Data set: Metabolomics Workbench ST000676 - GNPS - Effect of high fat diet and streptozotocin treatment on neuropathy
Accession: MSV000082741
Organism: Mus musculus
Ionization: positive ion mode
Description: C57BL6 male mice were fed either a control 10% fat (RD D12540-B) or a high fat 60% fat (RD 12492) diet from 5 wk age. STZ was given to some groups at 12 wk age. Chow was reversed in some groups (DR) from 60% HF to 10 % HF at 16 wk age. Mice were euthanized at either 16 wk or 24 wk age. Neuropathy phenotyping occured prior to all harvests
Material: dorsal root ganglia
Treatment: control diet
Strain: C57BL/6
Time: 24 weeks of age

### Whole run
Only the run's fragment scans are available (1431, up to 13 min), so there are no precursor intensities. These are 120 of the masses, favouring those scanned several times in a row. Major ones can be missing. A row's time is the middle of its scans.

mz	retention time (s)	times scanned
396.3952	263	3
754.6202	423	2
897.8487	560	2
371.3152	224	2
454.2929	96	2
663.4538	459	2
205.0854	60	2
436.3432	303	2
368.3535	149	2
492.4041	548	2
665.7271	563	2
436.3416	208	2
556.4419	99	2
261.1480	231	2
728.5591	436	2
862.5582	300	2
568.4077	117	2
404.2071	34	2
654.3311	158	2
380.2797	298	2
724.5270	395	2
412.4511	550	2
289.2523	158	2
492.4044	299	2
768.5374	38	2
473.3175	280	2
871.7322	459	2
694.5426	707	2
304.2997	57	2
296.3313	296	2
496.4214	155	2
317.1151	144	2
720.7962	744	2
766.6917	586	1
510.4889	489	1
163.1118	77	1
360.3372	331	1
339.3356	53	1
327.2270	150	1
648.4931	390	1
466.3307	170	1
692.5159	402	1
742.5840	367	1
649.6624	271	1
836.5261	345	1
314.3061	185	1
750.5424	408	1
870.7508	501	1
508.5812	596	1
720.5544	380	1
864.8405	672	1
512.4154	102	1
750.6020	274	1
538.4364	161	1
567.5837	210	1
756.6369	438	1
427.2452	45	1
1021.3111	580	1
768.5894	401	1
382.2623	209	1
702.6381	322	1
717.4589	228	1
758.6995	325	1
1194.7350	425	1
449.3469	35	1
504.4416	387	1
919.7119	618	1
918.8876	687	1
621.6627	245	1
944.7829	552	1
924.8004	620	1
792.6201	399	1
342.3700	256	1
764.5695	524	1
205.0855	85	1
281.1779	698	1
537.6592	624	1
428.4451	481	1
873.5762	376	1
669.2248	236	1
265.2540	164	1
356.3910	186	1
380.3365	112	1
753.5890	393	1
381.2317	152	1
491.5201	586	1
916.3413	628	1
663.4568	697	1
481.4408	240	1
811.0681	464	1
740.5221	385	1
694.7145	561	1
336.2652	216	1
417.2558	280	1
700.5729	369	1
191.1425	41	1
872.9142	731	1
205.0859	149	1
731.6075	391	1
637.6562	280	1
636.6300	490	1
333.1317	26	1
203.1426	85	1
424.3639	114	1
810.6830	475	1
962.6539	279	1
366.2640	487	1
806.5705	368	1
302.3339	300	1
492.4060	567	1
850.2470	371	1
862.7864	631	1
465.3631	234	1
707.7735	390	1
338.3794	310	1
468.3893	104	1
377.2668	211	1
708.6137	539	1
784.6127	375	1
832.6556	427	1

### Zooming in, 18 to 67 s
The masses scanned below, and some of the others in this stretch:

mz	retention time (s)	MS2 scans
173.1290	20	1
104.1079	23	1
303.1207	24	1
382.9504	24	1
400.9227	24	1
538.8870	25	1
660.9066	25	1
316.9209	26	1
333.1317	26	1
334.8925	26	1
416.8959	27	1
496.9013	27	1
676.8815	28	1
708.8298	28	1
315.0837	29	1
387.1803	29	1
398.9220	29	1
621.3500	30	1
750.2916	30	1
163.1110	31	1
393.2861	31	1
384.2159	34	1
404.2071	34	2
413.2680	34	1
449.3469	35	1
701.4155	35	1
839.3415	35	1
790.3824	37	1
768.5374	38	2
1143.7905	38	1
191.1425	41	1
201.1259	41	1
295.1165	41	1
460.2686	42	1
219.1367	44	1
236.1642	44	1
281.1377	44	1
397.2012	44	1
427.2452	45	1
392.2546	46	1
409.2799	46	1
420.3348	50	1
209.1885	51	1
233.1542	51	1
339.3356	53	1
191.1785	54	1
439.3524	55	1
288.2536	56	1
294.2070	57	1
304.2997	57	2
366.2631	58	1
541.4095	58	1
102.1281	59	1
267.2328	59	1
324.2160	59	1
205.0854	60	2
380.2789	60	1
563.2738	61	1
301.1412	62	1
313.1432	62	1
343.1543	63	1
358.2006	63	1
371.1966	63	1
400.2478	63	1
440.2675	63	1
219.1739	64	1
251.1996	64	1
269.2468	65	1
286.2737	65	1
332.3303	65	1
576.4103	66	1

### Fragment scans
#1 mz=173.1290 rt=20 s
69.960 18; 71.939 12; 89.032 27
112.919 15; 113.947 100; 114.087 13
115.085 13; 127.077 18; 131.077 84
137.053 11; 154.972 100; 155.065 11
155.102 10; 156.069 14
Not annotated.

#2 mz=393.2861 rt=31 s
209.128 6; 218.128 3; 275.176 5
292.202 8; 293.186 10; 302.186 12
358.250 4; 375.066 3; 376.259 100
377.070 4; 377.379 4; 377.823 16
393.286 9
Composition C21H37N4O3+; not identified further. (p = 0.97). Class: Benzene and substituted derivatives.
Peak formulas, by exact mass: 209.128 C11H17N2O2+ (C10H20N2O lost); 275.176 C16H23N2O2+ (C5H14N2O lost); 292.202 C16H26N3O2+ (C5H11NO lost); 293.186 C16H25N2O3+ (C5H12N2 lost); 302.186 C19H26O3+•; 358.250 C21H32N3O2+ (H2O + NH3 lost); 376.259 C21H34N3O3+ (NH3 lost); 393.286 precursor

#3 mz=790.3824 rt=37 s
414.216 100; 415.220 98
Best ion formula, uncertain: C44H56NO12+. Another ion of the same compound would help confirm this.

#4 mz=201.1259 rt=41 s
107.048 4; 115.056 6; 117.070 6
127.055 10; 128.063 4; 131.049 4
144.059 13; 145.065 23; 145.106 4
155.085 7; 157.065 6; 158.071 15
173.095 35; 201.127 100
Ion C14H17O+, likely [M+H]+ of C14H16O; structure open. (p = 0.72).
Peak formulas, by exact mass: 107.048 C7H7O+ (C7H10 lost); 117.070 C9H9+ (C5H8O lost); 127.055 C10H7+ (C4H10O lost); 128.063 C10H8+•; 131.049 C9H7O+ (C5H10 lost); 145.065 C10H9O+ (C4H8 lost); 155.085 C12H11+ (C2H6O lost); 157.065 C11H9O+ (C3H8 lost); 173.095 C12H13O+ (C2H4 lost); 201.127 precursor

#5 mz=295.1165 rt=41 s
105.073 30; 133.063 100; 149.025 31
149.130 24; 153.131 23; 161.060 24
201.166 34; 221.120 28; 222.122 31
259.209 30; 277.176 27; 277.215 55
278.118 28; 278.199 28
Precursor loses C6H10O5 to 133.063.

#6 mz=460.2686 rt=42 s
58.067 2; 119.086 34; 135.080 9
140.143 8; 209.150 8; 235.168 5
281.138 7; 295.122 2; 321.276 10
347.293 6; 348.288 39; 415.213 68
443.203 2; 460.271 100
Precursor loses C2H7N to 415.213. Small ions: 140.143 C9H18N+, 119.086 C9H11+.

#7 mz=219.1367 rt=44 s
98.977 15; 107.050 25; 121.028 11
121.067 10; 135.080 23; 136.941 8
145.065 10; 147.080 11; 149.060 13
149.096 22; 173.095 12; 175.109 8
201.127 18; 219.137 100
Composition C14H19O2+; not identified further. (p = 0.99).
Peak formulas, by exact mass: 107.050 C7H7O+ (C7H12O lost); 121.028 C7H5O2+ (C7H14 lost); 135.080 C9H11O+ (C5H8O lost); 145.065 C10H9O+ (C4H10O lost); 147.080 C10H11O+ (C4H8O lost); 149.060 C9H9O2+ (C5H10 lost); 149.096 C10H13O+ (C4H6O lost); 173.095 C12H13O+ (C2H6O lost); 201.127 C14H17O+ (H2O lost); 219.137 precursor

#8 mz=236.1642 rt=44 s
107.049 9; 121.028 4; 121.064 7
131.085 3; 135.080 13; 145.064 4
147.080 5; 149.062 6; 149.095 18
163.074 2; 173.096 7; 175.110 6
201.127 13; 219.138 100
Composition C14H22NO2+; not identified further. (p = 0.99).
Peak formulas, by exact mass: 107.049 C7H7O+ (C7H15NO lost); 121.028 C7H5O2+ (C7H17N lost); 121.064 C8H9O+ (C6H13NO lost); 135.080 C9H11O+ (C5H11NO lost); 147.080 C10H11O+ (C4H11NO lost); 149.095 C10H13O+ (C4H9NO lost); 173.096 C12H13O+; 201.127 C14H17O+ (H2O + NH3 lost); 219.138 C14H19O2+ (NH3 lost)

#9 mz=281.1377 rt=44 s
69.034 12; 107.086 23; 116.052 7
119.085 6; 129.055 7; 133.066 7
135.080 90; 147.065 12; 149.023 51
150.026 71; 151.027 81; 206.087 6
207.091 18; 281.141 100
Precursor loses C6H10O4 to 135.080. Small ions: 129.055 C6H9O3+, 107.086 C8H11+, 69.034 C4H5O+.

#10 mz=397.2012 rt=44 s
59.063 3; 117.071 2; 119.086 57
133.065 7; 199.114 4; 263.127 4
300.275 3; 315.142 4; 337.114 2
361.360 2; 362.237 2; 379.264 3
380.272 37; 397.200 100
Composition C24H29O5+; not identified further. This scan alone may not settle the call. (p = 0.94).
Peak formulas, by exact mass: 119.086 C9H11+; 133.065 C9H9O+; 263.127 C15H19O4+ (C9H10O lost); 397.200 precursor
Structure candidates for C24H30O6 [M+H-H2O]+, most likely first: Dimethyldibenzylidene sorbitol, Cc1ccc(C2OC3COC(c4ccc(C)c(C)c4)OC3C(C(O)CO)O2)cc1C, p=17%; Cc1ccc(C)c(C2OC3COC(c4cc(C)ccc4C)OC3C(C(O)CO)O2)c1, p=6%; other, p=77%

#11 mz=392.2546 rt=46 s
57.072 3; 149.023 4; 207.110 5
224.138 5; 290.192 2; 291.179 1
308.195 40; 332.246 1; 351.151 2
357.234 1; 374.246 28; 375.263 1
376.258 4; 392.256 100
Ion C21H34N3O4+, likely [M+H]+ of C21H33N3O4; structure open. (p = 0.89). Class: Benzene and substituted derivatives. This scan alone may not settle the call.
Peak formulas, by exact mass: 149.023 C8H5O3+; 308.195 C16H26N3O3+ (C5H8O lost); 374.246 C21H32N3O3+ (H2O lost); 392.256 precursor

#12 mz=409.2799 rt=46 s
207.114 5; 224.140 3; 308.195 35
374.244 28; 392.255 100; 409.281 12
Comes out with scan 11, and together they fit one molecule, C21H33N3O4, as [M+H]+ there and [M+NH4]+ here. So this ion is probably C21H37N4O4+.
Peak formulas, by exact mass: 207.114 C11H15N2O2+; 308.195 C16H26N3O3+ (C5H11NO lost); 374.244 C21H32N3O3+ (H2O + NH3 lost); 392.255 C21H34N3O4+ (NH3 lost); 409.281 precursor
Structure candidates for C21H33N3O4 [M+NH4]+, most likely first: CC(C)(C)C(=O)Nc1cc(NC(=O)C(C)(C)C)c(O)c(NC(=O)C(C)(C)C)c1 (in silico), p=17%; other, p=83%

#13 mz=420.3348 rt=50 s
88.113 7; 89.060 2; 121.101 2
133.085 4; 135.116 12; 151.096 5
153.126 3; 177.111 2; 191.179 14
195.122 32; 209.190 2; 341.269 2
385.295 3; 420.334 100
Best ion formula, uncertain: C22H46NO6+. (p = 0.82).
Peak formulas, by exact mass: 121.101 C9H13+; 135.116 C10H15+; 151.096 C6H15O4+; 191.179 C14H23+; 195.122 C8H19O5+; 209.190 C14H25O+; 341.269 C20H37O4+; 385.295 C22H41O5+ (H2O + NH3 lost); 420.334 precursor

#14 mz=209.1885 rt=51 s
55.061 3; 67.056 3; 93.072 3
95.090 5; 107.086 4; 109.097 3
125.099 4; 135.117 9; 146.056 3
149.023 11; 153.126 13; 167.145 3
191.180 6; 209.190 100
Composition C14H25O+; not identified further. This scan alone may not settle the call.

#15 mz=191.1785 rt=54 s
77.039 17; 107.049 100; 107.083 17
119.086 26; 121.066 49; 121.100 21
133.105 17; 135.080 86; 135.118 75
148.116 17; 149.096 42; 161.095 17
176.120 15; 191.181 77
Composition C14H23+; not identified further. This scan alone may not settle the call.

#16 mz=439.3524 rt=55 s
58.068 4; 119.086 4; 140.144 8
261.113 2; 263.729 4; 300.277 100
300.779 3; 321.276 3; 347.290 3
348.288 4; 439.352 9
Tentative formulas, best first: C25H47N2O4+ 0.79. The first would be C25H46N2O4 as [M+H]+. Under C25H47N2O4+: peaks explained: 140.144 C9H18N+, 119.086 C9H11+.

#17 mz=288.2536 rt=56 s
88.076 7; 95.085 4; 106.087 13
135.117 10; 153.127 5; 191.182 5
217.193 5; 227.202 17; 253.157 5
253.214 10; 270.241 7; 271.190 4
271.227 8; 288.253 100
Composition C16H34NO3+; not identified further.

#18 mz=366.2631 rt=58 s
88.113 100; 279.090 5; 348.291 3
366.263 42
Small ions: 88.113 C5H14N+. Tentative formulas, best first: C21H36NO4+ 0.65.

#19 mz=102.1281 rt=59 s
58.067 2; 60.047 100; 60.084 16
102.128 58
Best ion formula, uncertain: C6H16N+.

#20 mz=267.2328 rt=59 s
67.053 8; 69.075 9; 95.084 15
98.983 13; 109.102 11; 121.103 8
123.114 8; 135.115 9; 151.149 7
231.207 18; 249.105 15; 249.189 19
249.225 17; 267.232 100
Best ion formula, uncertain: C17H31O2+.

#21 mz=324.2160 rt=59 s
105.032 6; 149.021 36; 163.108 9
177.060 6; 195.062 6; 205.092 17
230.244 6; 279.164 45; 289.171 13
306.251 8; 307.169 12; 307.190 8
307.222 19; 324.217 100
Best ion formula, uncertain: C18H30NO4+. This scan alone may not settle the call.

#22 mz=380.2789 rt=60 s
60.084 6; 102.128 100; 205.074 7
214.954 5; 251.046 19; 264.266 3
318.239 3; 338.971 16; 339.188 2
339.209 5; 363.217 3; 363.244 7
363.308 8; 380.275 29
Best ion formula, uncertain: C22H38NO4+. This scan alone may not settle the call. (p = 0.77).
Peak formulas, by exact mass: 102.128 C6H16N+; 380.275 precursor

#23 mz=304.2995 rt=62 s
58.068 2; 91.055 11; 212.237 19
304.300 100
Composition C21H38N+; not identified further. (p = 1.00). Class: Benzene and substituted derivatives.
Peak formulas, by exact mass: 91.055 C7H7+; 212.237 C14H30N+ (C7H8 lost); 304.300 precursor

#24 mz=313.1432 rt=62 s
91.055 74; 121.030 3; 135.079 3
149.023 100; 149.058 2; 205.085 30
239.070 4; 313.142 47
[M+H]+ of C19H20O4; probably Benzyl butyl phthalate, CCCCOC(=O)c1ccccc1C(=O)OCc1ccccc1 or a near isomer. (p = 0.72). Class: Benzene and substituted derivatives.
Peak formulas, by exact mass: 91.055 C7H7+; 149.023 C8H5O3+ (C11H16O lost); 239.070 C15H11O3+ (C4H10O lost); 313.142 precursor

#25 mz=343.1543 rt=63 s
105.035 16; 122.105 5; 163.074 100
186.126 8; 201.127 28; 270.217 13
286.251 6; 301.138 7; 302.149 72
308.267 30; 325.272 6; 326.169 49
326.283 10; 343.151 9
Best ion formula, uncertain: C20H23O5+.

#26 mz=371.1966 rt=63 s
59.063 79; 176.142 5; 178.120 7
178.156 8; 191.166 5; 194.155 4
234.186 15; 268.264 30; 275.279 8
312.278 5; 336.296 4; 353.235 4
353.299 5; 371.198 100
Best ion formula, uncertain: C21H27N2O4+. Another ion of the same compound would help confirm this.

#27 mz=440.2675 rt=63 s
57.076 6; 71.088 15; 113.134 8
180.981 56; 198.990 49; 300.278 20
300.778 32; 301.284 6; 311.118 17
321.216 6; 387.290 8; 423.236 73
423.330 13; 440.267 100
Composition C20H42NO7S+; not identified further. This scan alone may not settle the call.

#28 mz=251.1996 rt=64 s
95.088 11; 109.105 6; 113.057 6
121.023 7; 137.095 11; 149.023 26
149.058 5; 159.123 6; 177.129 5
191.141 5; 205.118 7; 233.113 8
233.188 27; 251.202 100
Best ion formula, uncertain: C16H27O2+.

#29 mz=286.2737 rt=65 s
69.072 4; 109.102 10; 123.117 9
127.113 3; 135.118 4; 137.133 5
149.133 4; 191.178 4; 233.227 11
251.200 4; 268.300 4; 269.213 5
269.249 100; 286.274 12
Composition C17H36NO2+; not identified further. (p = 1.00).
Peak formulas, by exact mass: 109.102 C8H13+; 123.117 C9H15+; 135.118 C10H15+; 137.133 C10H17+; 149.133 C11H17+; 233.227 C17H29+ (2 H2O + NH3 lost); 269.249 C17H33O2+ (NH3 lost); 286.274 precursor

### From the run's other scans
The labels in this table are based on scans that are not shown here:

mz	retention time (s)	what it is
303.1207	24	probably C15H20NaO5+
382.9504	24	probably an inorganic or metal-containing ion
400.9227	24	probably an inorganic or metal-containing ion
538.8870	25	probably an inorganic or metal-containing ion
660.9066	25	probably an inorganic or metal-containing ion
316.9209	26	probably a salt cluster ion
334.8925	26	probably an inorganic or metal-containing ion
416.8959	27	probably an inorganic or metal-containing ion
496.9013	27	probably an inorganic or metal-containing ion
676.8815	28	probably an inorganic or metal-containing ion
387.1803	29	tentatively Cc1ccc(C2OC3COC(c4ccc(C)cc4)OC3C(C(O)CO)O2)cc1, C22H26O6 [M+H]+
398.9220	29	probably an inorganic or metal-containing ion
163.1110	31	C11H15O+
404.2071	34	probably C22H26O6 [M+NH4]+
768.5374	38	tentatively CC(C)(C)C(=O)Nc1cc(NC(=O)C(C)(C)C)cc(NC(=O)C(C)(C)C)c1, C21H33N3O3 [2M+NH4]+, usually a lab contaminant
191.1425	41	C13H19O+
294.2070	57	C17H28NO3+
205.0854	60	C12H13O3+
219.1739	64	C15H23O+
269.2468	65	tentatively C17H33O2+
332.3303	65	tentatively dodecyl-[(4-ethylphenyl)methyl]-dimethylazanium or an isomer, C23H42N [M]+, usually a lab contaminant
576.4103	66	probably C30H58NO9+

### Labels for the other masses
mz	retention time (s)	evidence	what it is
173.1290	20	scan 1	unlabelled
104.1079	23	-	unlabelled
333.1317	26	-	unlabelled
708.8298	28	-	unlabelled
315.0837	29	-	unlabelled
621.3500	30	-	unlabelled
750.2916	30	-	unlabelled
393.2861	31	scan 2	C21H37N4O3+
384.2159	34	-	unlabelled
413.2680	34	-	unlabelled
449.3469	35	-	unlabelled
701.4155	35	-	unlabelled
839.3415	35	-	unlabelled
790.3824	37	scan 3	tentatively C44H56NO12+
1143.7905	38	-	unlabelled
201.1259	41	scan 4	probably C14H16O [M+H]+
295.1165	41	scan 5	unlabelled
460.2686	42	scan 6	unlabelled
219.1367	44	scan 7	C14H19O2+
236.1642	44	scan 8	C14H22NO2+
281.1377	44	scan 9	unlabelled
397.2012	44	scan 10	probably C24H29O5+
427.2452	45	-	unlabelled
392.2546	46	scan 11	probably C21H33N3O4 [M+H]+
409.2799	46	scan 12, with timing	probably [M+NH4]+ of the molecule that gives 392.2546 (C21H33N3O4)
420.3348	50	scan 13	tentatively C22H46NO6+
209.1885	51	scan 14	probably C14H25O+
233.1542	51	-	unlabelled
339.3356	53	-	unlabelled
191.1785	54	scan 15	probably C14H23+
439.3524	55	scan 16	unlabelled
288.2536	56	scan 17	probably C16H34NO3+
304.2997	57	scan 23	C21H38N+
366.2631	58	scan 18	unlabelled
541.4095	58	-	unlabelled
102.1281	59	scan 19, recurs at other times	tentatively C6H16N+ (perhaps background, or a peak's tail)
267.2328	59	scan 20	tentatively C17H31O2+
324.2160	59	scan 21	tentatively C18H30NO4+
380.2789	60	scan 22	tentatively C22H38NO4+
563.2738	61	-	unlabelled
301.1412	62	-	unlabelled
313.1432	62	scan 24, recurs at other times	likely Benzyl butyl phthalate or an isomer, C19H20O4 [M+H]+, usually a lab contaminant (perhaps background, or a peak's tail)
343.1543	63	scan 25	tentatively C20H23O5+
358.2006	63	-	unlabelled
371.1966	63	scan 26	tentatively C21H27N2O4+
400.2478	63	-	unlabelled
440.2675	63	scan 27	probably C20H42NO7S+
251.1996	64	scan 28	tentatively C16H27O2+
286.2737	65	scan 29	C17H36NO2+

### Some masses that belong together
- At 46 s, 2 masses probably come from one molecule, C21H33N3O4: 392.2546 [M+H]+ and 409.2799 [M+NH4]+.